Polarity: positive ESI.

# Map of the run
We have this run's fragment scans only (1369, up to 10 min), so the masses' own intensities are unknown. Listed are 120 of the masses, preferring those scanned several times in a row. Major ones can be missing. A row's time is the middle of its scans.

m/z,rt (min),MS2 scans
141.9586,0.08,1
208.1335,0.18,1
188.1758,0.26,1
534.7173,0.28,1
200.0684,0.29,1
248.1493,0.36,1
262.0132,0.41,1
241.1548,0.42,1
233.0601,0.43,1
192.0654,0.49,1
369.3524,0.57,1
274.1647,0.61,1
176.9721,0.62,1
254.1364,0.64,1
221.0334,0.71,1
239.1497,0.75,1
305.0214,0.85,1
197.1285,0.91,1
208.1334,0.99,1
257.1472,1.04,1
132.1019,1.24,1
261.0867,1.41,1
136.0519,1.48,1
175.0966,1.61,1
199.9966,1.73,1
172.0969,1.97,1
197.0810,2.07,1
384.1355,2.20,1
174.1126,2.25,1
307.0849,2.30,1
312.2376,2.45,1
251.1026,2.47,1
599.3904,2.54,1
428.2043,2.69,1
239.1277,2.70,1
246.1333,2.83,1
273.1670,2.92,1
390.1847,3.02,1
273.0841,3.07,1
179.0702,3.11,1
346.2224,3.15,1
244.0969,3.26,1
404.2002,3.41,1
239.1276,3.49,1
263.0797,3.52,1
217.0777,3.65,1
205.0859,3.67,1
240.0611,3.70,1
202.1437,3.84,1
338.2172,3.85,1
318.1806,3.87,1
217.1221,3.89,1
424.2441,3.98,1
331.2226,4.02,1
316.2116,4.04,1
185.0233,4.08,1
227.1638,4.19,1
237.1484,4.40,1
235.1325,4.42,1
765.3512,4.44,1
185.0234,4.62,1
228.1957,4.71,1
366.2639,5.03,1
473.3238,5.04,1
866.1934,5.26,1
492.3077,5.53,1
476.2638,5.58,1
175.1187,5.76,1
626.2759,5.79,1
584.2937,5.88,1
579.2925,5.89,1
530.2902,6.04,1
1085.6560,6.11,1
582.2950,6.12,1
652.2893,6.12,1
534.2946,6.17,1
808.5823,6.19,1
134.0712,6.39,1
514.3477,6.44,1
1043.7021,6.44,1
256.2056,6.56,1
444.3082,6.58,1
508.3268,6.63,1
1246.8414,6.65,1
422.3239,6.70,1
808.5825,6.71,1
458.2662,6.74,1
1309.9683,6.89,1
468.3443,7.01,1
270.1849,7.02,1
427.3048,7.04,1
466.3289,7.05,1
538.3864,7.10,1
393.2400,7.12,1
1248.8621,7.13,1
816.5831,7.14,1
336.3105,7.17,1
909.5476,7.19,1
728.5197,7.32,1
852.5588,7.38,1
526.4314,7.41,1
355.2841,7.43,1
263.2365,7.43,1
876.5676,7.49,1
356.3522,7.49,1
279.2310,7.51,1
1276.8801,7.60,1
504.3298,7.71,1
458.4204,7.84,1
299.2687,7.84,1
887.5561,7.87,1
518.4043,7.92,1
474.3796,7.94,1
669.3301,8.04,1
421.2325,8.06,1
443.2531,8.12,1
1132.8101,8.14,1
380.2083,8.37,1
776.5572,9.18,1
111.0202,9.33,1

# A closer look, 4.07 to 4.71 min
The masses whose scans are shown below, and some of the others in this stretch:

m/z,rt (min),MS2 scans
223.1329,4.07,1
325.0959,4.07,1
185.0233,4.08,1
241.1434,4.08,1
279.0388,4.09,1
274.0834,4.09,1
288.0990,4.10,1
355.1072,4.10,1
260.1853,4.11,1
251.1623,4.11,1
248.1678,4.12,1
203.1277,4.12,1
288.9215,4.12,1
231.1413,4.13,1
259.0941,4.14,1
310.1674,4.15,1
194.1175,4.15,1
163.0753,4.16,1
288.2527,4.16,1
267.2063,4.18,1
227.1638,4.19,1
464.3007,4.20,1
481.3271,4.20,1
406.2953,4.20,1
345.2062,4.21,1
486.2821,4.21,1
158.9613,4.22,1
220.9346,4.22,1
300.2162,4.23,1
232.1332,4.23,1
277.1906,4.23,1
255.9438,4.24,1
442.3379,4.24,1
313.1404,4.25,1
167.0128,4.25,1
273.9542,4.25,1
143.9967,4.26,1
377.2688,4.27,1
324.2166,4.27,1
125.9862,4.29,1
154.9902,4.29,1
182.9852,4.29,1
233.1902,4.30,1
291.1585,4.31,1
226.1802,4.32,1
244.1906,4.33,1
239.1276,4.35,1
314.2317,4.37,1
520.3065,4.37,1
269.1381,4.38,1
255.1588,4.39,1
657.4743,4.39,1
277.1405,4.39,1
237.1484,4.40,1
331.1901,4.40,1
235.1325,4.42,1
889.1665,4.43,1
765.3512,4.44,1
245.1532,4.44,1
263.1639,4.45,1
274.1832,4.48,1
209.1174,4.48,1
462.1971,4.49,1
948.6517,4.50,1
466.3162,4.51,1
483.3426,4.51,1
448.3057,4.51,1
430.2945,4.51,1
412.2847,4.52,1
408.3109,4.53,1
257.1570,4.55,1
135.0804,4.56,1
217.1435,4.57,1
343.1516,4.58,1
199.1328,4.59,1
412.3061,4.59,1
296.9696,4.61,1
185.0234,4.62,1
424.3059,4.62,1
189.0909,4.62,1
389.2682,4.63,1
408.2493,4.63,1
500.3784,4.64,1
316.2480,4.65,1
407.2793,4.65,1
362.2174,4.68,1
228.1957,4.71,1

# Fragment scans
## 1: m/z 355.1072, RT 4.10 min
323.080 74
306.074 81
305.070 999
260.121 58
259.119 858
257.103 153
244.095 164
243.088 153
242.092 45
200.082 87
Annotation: C14H19N4O5S+; most likely C14H18N4O5S as [M+H]+. No structure assigned.
Annotated peaks:
- 323.080: C13H15N4O4S+ loss of CH4O
- 305.070: C13H13N4O3S+
- 259.119: C13H15N4O2+ loss of CH4O3S
- 257.103: C13H13N4O2+
- 244.095: C12H12N4O2+•
- 243.088: C12H11N4O2+
- 242.092: C13H12N3O2+
- 200.082: C11H10N3O+

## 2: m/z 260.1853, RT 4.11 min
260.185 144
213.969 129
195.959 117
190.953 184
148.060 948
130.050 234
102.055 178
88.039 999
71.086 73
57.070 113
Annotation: Composition C13H26NO4+; not identified further. Class: Carboxylic acids and derivatives.
Annotated peaks:
- 260.185: precursor
- 148.060: C5H10NO4+
- 130.050: C5H8NO3+
- 102.055: C4H8NO2+
- 88.039: C3H6NO2+
- 71.086: C5H11+
- 57.070: C4H9+

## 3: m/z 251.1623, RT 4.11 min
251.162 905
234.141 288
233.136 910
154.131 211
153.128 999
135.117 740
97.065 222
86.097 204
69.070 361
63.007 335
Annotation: Fragments with one fitting formula: 153.128 C10H17O+, 135.117 C10H15+, 97.065 C6H9O+, 86.097 C5H12N+, 69.070 C5H9+.

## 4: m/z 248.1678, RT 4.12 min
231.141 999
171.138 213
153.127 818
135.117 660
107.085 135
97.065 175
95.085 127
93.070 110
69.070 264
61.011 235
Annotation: Composition C12H26NO2S+; not identified further.
Annotated peaks:
- 231.141: C12H23O2S+ loss of NH3
- 171.138: C10H19O2+ loss of C2H7NS
- 153.127: C10H17O+
- 135.117: C10H15+
- 107.085: C8H11+
- 97.065: C6H9O+
- 95.085: C7H11+
- 93.070: C7H9+
- 69.070: C5H9+
- 61.011: C2H5S+

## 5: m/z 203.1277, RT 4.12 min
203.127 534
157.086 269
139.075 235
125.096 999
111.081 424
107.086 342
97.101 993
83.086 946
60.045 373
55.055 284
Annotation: Tentatively Sebacic acid, O=C(O)CCCCCCCCC(=O)O or a related isomer (C10H18O4, [M+H]+).
Annotated peaks:
- 203.127: precursor
- 157.086: C8H13O3+ loss of C2H6O
- 139.075: C8H11O2+
- 125.096: C8H13O+ loss of C2H6O3
- 111.081: C7H11O+ loss of C3H8O3
- 107.086: C8H11+
- 97.101: C7H13+
- 83.086: C6H11+
- 55.055: C4H7+

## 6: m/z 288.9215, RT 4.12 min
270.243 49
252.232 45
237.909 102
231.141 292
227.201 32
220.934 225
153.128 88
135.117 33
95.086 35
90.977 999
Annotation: Reads as inorganic or metal-containing ion. This scan alone may not settle the call.

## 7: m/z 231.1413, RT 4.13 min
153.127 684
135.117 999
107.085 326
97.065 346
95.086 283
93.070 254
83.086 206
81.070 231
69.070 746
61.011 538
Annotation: Composition C12H23O2S+; not identified further.
Annotated peaks:
- 153.127: C10H17O+ loss of C2H6OS
- 135.117: C10H15+
- 107.085: C8H11+
- 97.065: C6H9O+
- 95.086: C7H11+
- 93.070: C7H9+
- 83.086: C6H11+
- 81.070: C6H9+
- 69.070: C5H9+
- 61.011: C2H5S+

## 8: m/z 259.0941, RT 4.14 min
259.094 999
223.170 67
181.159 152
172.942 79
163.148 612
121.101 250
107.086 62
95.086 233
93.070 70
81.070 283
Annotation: Composition C13H16NaO4+; not identified further. This ion alone may not settle the call.

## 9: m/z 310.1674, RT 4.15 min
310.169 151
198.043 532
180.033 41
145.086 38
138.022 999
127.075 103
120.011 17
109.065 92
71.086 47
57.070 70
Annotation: Candidate ion formulas, none certain: C13H28NO5S+ 0.67; C16H25ClN3O+ 0.08. If right, neutral C13H27NO5S, [M+H]+. Under C13H28NO5S+: fragments: 198.043 C5H12NO5S+, 180.033 C5H10NO4S+, 138.022 C3H8NO3S+, 127.075 C7H11O2+, 109.065 C7H9O+, 71.086 C5H11+, 57.070 C4H9+.

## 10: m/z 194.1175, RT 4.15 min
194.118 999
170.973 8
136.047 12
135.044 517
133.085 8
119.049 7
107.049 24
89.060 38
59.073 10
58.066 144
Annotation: Tentatively (4-carboxyphenyl)methyl-trimethylazanium, C[N+](C)(C)Cc1ccc(C(=O)O)cc1 (C11H16NO2, [M]+).
Annotated peaks:
- 194.118: precursor
- 135.044: C8H7O2+ loss of C3H9N
- 107.049: C7H7O+ loss of C4H9NO
- 58.066: C3H8N+
Ranked candidates for C11H16NO2 [M]+:
- (4-carboxyphenyl)methyl-trimethylazanium, C[N+](C)(C)Cc1ccc(C(=O)O)cc1, p=0.57
- (3-carboxyphenyl)methyl-trimethylazanium, C[N+](C)(C)Cc1cccc(C(=O)O)c1, p=0.06
- something else, p=0.37

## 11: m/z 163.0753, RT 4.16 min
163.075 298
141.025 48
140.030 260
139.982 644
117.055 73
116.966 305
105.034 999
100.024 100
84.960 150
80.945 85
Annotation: Composition C10H11O2+; not identified further. Much of the strong signal is not assigned to this ion.

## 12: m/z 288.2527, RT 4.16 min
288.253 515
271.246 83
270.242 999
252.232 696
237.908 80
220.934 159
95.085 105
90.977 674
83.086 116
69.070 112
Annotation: C16H34NO3+; most likely C16H33NO3 as [M+H]+. No structure assigned. This scan alone may not settle the call.
Annotated peaks:
- 288.253: precursor
- 270.242: C16H32NO2+ loss of H2O
- 252.232: C16H30NO+ loss of 2 H2O
- 95.085: C7H11+
- 83.086: C6H11+
- 69.070: C5H9+

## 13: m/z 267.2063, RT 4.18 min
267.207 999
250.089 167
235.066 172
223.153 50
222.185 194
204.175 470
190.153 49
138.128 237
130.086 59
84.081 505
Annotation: Tentatively 2-amino-6-(2-pentylpyrrol-1-yl)hexanoic acid, CCCCCc1cccn1CCCCC(N)C(=O)O (C15H26N2O2, [M+H]+). Class: Carboxylic acids and derivatives.
Annotated peaks:
- 267.207: precursor
- 222.185: C14H24NO+ loss of CH3NO
- 204.175: C14H22N+ loss of CH5NO2
- 138.128: C9H16N+
- 130.086: C6H12NO2+
- 84.081: C5H10N+
Ranked candidates for C15H26N2O2 [M+H]+:
- 2-amino-6-(2-pentylpyrrol-1-yl)hexanoic acid, CCCCCc1cccn1CCCCC(N)C(=O)O, p=0.61
- CCCC=CCC=CC=NCCCCC(N)C(=O)O (in silico), p=0.03
- something else, p=0.36

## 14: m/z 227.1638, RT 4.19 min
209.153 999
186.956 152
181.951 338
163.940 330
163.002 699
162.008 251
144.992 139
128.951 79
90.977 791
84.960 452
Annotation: Tentative composition C13H23O3+. This scan alone may not settle the call. Much of the strong signal is not assigned to this ion.

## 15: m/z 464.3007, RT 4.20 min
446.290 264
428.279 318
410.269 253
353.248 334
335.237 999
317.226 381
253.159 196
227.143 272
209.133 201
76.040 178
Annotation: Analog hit: glycocholic acid | CC(CCC(=O)NCC(=O)O)C1CCC2C3C(O)CC4CC(O)CCC4(C)C3CC(O)C12C | [M+H]+ | delta -2.0157 | -H2. That gives C26H41NO6 ([M+H]+). Treat the relationship as a lead only.
Annotated peaks:
- 446.290: C26H40NO5+ loss of H2O
- 428.279: C26H38NO4+ loss of 2 H2O
- 410.269: C26H36NO3+ loss of 3 H2O
- 353.248: C24H33O2+
- 335.237: C24H31O+
- 317.226: C24H29+
- 253.159: C18H21O+
- 227.143: C16H19O+
- 209.133: C16H17+
- 76.040: C2H6NO2+

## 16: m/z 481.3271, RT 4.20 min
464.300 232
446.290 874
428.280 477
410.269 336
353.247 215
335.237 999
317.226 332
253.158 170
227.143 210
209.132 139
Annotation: Comes out with scan 15, and together they fit one molecule, C26H41NO6, as [M+H]+ there and [M+NH4]+ here. Tentatively 7-oxo-glycodeoxycholate, CC(CCC(=O)NCC(=O)O)C1CCC2C3C(=O)CC4CC(O)CCC4(C)C3CC(O)C12C (C26H41NO6, [M+NH4]+). Class: Steroids and steroid derivatives.
Annotated peaks:
- 464.300: C26H42NO6+ loss of NH3
- 446.290: C26H40NO5+ loss of H2O + NH3
- 428.280: C26H38NO4+ loss of 2 H2O + NH3
- 410.269: C26H36NO3+
- 353.247: C24H33O2+
- 335.237: C24H31O+
- 317.226: C24H29+
- 253.158: C18H21O+
- 227.143: C16H19O+
- 209.132: C16H17+
Ranked candidates for C26H41NO6 [M+NH4]+:
- 7-oxo-glycodeoxycholate, CC(CCC(=O)NCC(=O)O)C1CCC2C3C(=O)CC4CC(O)CCC4(C)C3CC(O)C12C, p=0.61
- something else, p=0.39

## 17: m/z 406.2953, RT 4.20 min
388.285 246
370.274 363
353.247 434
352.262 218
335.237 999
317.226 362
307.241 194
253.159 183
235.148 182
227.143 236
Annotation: Composition C24H40NO4+; not identified further. Class: Steroids and steroid derivatives.
Annotated peaks:
- 388.285: C24H38NO3+ loss of H2O
- 370.274: C24H36NO2+ loss of 2 H2O
- 353.247: C24H33O2+ loss of 2 H2O + NH3
- 352.262: C24H34NO+ loss of 3 H2O
- 335.237: C24H31O+
- 317.226: C24H29+
- 307.241: C23H31+

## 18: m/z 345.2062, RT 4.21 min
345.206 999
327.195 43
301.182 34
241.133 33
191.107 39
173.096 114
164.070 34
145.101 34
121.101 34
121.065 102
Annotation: C21H29O4+; most likely C21H28O4 as [M+H]+. No structure assigned. Class: Steroids and steroid derivatives.
Annotated peaks:
- 345.206: precursor
- 327.195: C21H27O3+ loss of H2O
- 191.107: C12H15O2+
- 173.096: C12H13O+
- 145.101: C11H13+
- 121.101: C9H13+
- 121.065: C8H9O+
Ranked candidates for C21H28O4 [M+H]+:
- 21-hydroxypregn-4-ene-3,11,20-trione, CC12CCC(=O)C=C1CCC1C2C(=O)CC2(C)C(C(=O)CO)CCC12, p=0.22
- Anecortave, CC12CCC(=O)C=C1CCC1C2=CCC2(C)C1CCC2(O)C(=O)CO, p=0.15
- 21-Deoxycortisone, CC(=O)C1(O)CCC2C3CCC4=CC(=O)CCC4(C)C3C(=O)CC21C, p=0.10
- Deprodone, CC(=O)C1(O)CCC2C3CCC4=CC(=O)C=CC4(C)C3C(O)CC21C, p=0.06
- CC12C=CC(=O)CC1=CCC1C2CCC2(C)C1CCC2(O)C(=O)CO, p=0.04
- something else, p=0.43

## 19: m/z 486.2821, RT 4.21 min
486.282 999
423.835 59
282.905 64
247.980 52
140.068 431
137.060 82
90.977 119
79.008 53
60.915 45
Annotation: Appears at about the same time as scan 16, and the two masses fit one molecule, C26H41NO6, as [M+NH4]+ there and [M+Na]+ here. So this ion is probably C26H41NNaO6+.
Annotated peaks:
- 486.282: precursor
- 140.068: C5H11NNaO2+
- 137.060: C8H9O2+

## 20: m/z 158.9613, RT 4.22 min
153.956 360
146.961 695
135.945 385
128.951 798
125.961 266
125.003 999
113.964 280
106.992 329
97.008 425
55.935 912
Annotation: Reads as salt cluster ion.

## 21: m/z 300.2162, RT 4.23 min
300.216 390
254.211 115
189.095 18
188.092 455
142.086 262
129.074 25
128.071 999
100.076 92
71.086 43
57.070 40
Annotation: C16H30NO4+; most likely C16H29NO4 as [M+H]+. No structure assigned. Class: Carboxylic acids and derivatives.
Annotated peaks:
- 300.216: precursor
- 254.211: C15H28NO2+ loss of CH2O2
- 188.092: C8H14NO4+
- 142.086: C7H12NO2+
- 128.071: C6H10NO2+
- 100.076: C5H10NO+
- 71.086: C5H11+
- 57.070: C4H9+
Ranked candidates for C16H29NO4 [M+H]+:
- 4-(2-ethylhexoxy)-4-oxo-2-pyrrolidin-1-ylbutanoic acid, CCCCC(CC)COC(=O)CC(C(=O)O)N1CCCC1, p=0.22
- CCCCC(CC)COC(=O)CCN1CCCC1C(=O)O (in silico), p=0.08
- something else, p=0.70

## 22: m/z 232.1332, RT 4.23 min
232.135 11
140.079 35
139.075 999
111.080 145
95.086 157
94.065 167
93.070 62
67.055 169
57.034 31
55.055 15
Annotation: Level 3: related to the [M+H]+ ion of Methfuroxam, Cc1oc(C)c(C(=O)Nc2ccccc2)c1C, with +H2 (+2.0157 Da). That gives C14H17NO2 ([M+H]+). Probably two more hydrogens (a reduced form); the site is not known. The scaffold is a hypothesis.
Annotated peaks:
- 232.135: precursor
- 139.075: C8H11O2+ loss of C6H7N
- 111.080: C7H11O+
- 95.086: C7H11+
- 94.065: C6H8N+
- 93.070: C7H9+
- 67.055: C5H7+
- 57.034: C3H5O+
- 55.055: C4H7+

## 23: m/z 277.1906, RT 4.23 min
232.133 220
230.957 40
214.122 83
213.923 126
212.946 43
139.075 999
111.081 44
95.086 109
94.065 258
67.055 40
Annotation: Candidate ion formulas, none certain: C16H25N2O2+ 0.56. If right, neutral C16H24N2O2, [M+H]+. Under C16H25N2O2+: fragment formulas: 232.133 C14H18NO2+, 214.122 C14H16NO+, 139.075 C8H11O2+, 111.081 C7H11O+, 95.086 C7H11+, 94.065 C6H8N+, 67.055 C5H7+. Mass differences fit C2H7N to 232.133.

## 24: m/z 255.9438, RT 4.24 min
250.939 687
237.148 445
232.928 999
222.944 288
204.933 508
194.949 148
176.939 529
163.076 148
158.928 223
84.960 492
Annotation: Reads as inorganic or metal-containing ion.

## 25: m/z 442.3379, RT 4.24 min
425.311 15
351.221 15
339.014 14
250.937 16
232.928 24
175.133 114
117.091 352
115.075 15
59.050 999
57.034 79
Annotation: [M+NH4]+ of C21H44O8, probably PPG (7), CC(O)COC(C)COC(C)COC(C)COC(C)COC(C)COC(C)CO. Class: Organooxygen compounds.
Annotated peaks:
- 175.133: C9H19O3+
- 117.091: C6H13O2+
- 59.050: C3H7O+
- 57.034: C3H5O+
Ranked candidates for C21H44O8 [M+NH4]+:
- PPG (7), CC(O)COC(C)COC(C)COC(C)COC(C)COC(C)COC(C)CO, p=0.85
- CC(O)COCC(C)OCC(C)OCC(C)OCC(C)OCC(C)OCC(C)O, p=0.03
- something else, p=0.12

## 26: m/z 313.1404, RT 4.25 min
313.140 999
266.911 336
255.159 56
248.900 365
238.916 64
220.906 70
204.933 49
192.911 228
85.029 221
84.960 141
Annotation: Composition C17H22NaO4+; not identified further. This ion alone may not settle the call.

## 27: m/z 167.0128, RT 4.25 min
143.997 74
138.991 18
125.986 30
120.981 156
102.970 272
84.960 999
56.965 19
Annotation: Reads as inorganic or metal-containing ion.

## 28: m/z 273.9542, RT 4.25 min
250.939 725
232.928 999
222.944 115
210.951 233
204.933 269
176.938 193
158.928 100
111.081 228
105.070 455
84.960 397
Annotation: Reads as inorganic or metal-containing ion.

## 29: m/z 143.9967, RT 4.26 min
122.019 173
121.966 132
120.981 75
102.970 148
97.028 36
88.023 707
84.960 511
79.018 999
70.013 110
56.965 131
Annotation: Reads as inorganic or metal-containing ion. This scan alone may not settle the call.

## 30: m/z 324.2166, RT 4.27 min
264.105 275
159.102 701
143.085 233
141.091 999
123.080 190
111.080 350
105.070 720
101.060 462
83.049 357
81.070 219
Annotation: C18H30NO4+; most likely C18H26O4 as [M+NH4]+. No structure assigned.
Annotated peaks:
- 159.102: C8H15O3+
- 143.085: C11H11+
- 141.091: C8H13O2+
- 123.080: C8H11O+
- 111.080: C7H11O+
- 105.070: C8H9+
- 101.060: C5H9O2+
- 83.049: C5H7O+
- 81.070: C6H9+

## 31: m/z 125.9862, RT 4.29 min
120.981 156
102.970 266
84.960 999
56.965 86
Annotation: Likely calcium adduct ion: CaC3H4NO2+.

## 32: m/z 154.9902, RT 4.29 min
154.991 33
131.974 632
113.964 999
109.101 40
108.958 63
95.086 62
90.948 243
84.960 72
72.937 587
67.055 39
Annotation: Reads as inorganic or metal-containing ion.

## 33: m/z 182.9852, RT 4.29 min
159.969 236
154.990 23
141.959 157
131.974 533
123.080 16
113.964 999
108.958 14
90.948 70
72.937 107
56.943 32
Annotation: Reads as inorganic or metal-containing ion.

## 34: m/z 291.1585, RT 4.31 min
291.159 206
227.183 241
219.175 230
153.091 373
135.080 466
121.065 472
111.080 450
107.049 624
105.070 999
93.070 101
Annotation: Composition C17H23O4+; not identified further.
Annotated peaks:
- 291.159: precursor
- 219.175: C15H23O+ loss of C2O3
- 153.091: C9H13O2+
- 135.080: C9H11O+
- 121.065: C8H9O+
- 111.080: C7H11O+
- 107.049: C7H7O+
- 105.070: C8H9+
- 93.070: C7H9+
Ranked candidates for C17H22O4 [M+H]+:
- CC=C(C=O)C(CC)CC(=O)OCCc1ccc(O)cc1, p=0.10
- something else, p=0.90

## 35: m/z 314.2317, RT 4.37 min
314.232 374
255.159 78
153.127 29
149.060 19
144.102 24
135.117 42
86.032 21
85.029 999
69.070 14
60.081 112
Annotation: [M]+ of CAR 10:1, C17H32NO4; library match, given at the level the spectrum supports. Compound class: acylcarnitine.
Annotated peaks:
- 314.232: precursor
- 255.159: C14H23O4+ loss of C3H9N
- 153.127: C10H17O+
- 135.117: C10H15+
- 85.029: C4H5O2+
- 60.081: C3H10N+

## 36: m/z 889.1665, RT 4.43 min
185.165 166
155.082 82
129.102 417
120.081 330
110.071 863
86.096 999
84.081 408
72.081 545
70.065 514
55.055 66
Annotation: Fragments with one fitting formula: 155.082 C7H11N2O2+, 129.102 C6H13N2O+, 120.081 C8H10N+, 110.071 C5H8N3+, 86.096 C5H12N+, 84.081 C5H10N+, 72.081 C4H10N+, 70.065 C4H8N+, 55.055 C4H7+.

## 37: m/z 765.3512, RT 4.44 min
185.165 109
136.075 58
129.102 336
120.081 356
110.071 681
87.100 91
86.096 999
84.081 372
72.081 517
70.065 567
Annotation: Fragments with one fitting formula: 129.102 C6H13N2O+, 120.081 C8H10N+, 110.071 C5H8N3+, 86.096 C5H12N+, 84.081 C5H10N+, 72.081 C4H10N+, 70.065 C4H8N+.

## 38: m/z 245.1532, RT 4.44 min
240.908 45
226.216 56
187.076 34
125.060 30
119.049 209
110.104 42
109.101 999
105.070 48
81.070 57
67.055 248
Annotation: Composition C16H21O2+; not identified further.
Annotated peaks:
- 119.049: C8H7O+
- 109.101: C8H13+
- 105.070: C8H9+
- 81.070: C6H9+
- 67.055: C5H7+

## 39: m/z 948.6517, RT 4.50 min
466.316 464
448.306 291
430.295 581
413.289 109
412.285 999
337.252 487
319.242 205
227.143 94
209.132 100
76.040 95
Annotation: [2M+NH4]+ of C26H43NO6, probably glycocholic acid, CC(CCC(=O)NCC(=O)O)C1CCC2C3C(O)CC4CC(O)CCC4(C)C3CC(O)C12C. Class: Steroids and steroid derivatives. This ion alone may not settle the call.
Annotated peaks:
- 466.316: C26H44NO6+
- 448.306: C26H42NO5+
- 430.295: C26H40NO4+
- 412.285: C26H38NO3+
- 337.252: C24H33O+
- 319.242: C24H31+
- 227.143: C16H19O+
- 209.132: C16H17+
- 76.040: C2H6NO2+

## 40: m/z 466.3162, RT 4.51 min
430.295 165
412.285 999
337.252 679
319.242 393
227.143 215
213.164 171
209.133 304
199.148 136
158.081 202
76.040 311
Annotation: Appears at about the same time as scan 39, and the two masses fit one molecule, C26H43NO6, as [2M+NH4]+ there and [M+H]+ here. Level 2: glycocholic acid | C26H43NO6 | [M+H]+ | CC(CCC(=O)NCC(=O)O)C1CCC2C3C(O)CC4CC(O)CCC4(C)C3CC(O)C12C. Belongs to Lipids and lipid-like molecules / Steroids and steroid derivatives.
Annotated peaks:
- 430.295: C26H40NO4+ loss of 2 H2O
- 412.285: C26H38NO3+ loss of 3 H2O
- 337.252: C24H33O+
- 319.242: C24H31+
- 227.143: C16H19O+
- 213.164: C16H21+
- 209.133: C16H17+
- 199.148: C15H19+
- 158.081: C7H12NO3+
- 76.040: C2H6NO2+

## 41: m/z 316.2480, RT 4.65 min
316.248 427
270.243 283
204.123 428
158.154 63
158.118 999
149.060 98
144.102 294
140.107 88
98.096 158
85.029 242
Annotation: Composition C17H34NO4+; not identified further. Class: Fatty Acyls.
Annotated peaks:
- 316.248: precursor
- 270.243: C16H32NO2+ loss of CH2O2
- 204.123: C9H18NO4+
- 158.154: C9H20NO+
- 158.118: C8H16NO2+
- 149.060: C9H9O2+
- 144.102: C7H14NO2+
- 140.107: C8H14NO+
- 98.096: C6H12N+
- 85.029: C4H5O2+

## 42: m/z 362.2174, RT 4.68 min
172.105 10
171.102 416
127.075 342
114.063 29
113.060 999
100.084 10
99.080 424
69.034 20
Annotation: C17H32NO7+; most likely C17H28O7 as [M+NH4]+. No structure assigned.
Annotated peaks:
- 171.102: C9H15O3+
- 127.075: C7H11O2+
- 113.060: C6H9O2+
- 99.080: C6H11O+

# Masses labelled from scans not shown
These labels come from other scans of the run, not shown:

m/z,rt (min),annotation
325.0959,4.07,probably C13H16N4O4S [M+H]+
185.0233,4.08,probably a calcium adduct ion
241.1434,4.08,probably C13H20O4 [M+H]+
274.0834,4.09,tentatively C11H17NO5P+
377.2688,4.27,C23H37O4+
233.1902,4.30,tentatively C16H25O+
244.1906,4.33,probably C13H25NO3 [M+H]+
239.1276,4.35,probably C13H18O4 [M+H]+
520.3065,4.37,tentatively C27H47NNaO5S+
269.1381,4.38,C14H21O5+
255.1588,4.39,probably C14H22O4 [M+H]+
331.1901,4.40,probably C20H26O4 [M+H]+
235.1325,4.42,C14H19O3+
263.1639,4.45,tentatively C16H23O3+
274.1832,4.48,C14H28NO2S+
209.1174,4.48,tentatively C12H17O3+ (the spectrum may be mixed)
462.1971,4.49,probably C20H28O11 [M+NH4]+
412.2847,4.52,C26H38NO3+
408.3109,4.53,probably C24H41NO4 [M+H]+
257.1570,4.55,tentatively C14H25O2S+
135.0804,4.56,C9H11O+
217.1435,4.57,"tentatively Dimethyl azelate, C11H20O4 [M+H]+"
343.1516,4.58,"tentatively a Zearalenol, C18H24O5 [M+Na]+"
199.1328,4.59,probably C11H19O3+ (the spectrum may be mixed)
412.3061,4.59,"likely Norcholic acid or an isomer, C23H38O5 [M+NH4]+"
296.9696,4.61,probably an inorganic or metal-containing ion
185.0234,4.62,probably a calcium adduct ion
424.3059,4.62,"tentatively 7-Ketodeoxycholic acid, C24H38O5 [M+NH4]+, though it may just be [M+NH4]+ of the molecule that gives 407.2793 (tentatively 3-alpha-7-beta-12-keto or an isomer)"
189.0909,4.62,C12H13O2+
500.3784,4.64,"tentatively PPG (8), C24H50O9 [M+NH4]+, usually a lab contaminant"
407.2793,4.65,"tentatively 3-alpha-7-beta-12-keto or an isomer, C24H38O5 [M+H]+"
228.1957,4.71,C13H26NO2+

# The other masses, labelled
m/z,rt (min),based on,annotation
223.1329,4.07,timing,probably [M+H-H2O]+ of the molecule that gives 241.1434 (C13H20O4)
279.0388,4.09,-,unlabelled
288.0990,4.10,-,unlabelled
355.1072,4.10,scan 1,probably C14H18N4O5S [M+H]+
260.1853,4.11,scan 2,C13H26NO4+
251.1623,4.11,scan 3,unlabelled
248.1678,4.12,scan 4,C12H26NO2S+
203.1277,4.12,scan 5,"tentatively Sebacic acid or an isomer, C10H18O4 [M+H]+"
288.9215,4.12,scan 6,probably an inorganic or metal-containing ion
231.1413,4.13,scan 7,C12H23O2S+
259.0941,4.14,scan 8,probably C13H16NaO4+
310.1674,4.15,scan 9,unlabelled
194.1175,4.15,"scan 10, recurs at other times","tentatively (4-carboxyphenyl)methyl-trimethylazanium, C11H16NO2 [M]+, usually a lab contaminant (perhaps background, or a peak's tail)"
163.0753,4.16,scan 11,probably C10H11O2+ (the spectrum may be mixed)
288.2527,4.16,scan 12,probably C16H33NO3 [M+H]+
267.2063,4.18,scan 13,"tentatively 2-amino-6-(2-pentylpyrrol-1-yl)hexanoic acid, C15H26N2O2 [M+H]+"
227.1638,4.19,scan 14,tentatively C13H23O3+ (the spectrum may be mixed)
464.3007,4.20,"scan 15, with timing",probably [M+H]+ of the molecule that gives 481.3271 (tentatively 7-oxo-glycodeoxycholate)
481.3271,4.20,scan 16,"tentatively 7-oxo-glycodeoxycholate, C26H41NO6 [M+NH4]+"
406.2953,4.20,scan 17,C24H40NO4+
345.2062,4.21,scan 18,probably C21H28O4 [M+H]+
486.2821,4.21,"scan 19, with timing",probably [M+Na]+ of the molecule that gives 481.3271 (tentatively 7-oxo-glycodeoxycholate)
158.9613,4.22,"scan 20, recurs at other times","probably a salt cluster ion (perhaps background, or a peak's tail)"
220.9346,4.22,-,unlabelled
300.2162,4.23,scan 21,probably C16H29NO4 [M+H]+
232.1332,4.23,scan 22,probably C14H17NO2 [M+H]+
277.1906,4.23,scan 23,unlabelled
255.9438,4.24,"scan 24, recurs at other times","probably an inorganic or metal-containing ion (perhaps background, or a peak's tail)"
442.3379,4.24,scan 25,"likely PPG (7), C21H44O8 [M+NH4]+, usually a lab contaminant"
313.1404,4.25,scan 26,probably C17H22NaO4+
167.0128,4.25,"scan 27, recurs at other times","probably an inorganic or metal-containing ion (perhaps background, or a peak's tail)"
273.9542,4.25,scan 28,probably an inorganic or metal-containing ion
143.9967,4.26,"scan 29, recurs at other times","probably an inorganic or metal-containing ion (perhaps background, or a peak's tail)"
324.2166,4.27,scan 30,probably C18H26O4 [M+NH4]+
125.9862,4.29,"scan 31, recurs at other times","probably a calcium adduct ion (perhaps background, or a peak's tail)"
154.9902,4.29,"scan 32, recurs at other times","probably an inorganic or metal-containing ion (perhaps background, or a peak's tail)"
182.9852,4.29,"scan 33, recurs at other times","probably an inorganic or metal-containing ion (perhaps background, or a peak's tail)"
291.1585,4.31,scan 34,C17H23O4+
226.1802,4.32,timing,probably [M+H-H2O]+ of the molecule that gives 244.1906 (C13H25NO3)
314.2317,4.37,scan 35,"putatively CAR 10:1, C17H32NO4 [M]+"
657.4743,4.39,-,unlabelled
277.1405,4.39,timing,probably [M+Na]+ of the molecule that gives 255.1588 (C14H22O4)
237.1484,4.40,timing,probably [M+H-H2O]+ of the molecule that gives 255.1588 (C14H22O4)
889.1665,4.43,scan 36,unlabelled
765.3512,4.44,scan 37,unlabelled
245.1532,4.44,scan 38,C16H21O2+
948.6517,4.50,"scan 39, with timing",probably [2M+NH4]+ of the molecule that gives 466.3162 (putatively glycocholic acid)
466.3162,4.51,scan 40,"putatively glycocholic acid, C26H43NO6 [M+H]+"
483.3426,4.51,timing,probably [M+NH4]+ of the molecule that gives 466.3162 (putatively glycocholic acid)
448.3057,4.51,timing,probably [M+H-H2O]+ of the molecule that gives 466.3162 (putatively glycocholic acid)
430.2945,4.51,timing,probably [M+H-2H2O]+ of the molecule that gives 466.3162 (putatively glycocholic acid)
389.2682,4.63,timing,probably [M+H-H2O]+ of the molecule that gives 407.2793 (tentatively 3-alpha-7-beta-12-keto or an isomer)
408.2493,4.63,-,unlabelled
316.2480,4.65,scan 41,C17H34NO4+
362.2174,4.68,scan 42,probably C17H28O7 [M+NH4]+

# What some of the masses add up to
- At 4.08 min, 2 masses probably come from one molecule, C13H20O4: 241.1434 [M+H]+ and 223.1329 [M+H-H2O]+.
- At 4.20 min, 3 masses probably come from one molecule, tentatively 7-oxo-glycodeoxycholate (C26H41NO6): 481.3271 [M+NH4]+, 464.3007 [M+H]+ and 486.2821 [M+Na]+.
- At 4.33 min, 2 masses probably come from one molecule, C13H25NO3: 244.1906 [M+H]+ and 226.1802 [M+H-H2O]+.
- At 4.39 min, 3 masses probably come from one molecule, C14H22O4: 255.1588 [M+H]+, 277.1405 [M+Na]+ and 237.1484 [M+H-H2O]+.
- At 4.51 min, 5 masses probably come from one molecule, putatively glycocholic acid (C26H43NO6): 466.3162 [M+H]+, 483.3426 [M+NH4]+, 448.3057 [M+H-H2O]+, 430.2945 [M+H-2H2O]+ and 948.6517 [2M+NH4]+.
- At 4.65 min, 2 masses probably come from one molecule, tentatively 3-alpha-7-beta-12-keto or an isomer (C24H38O5): 407.2793 [M+H]+ and 389.2682 [M+H-H2O]+.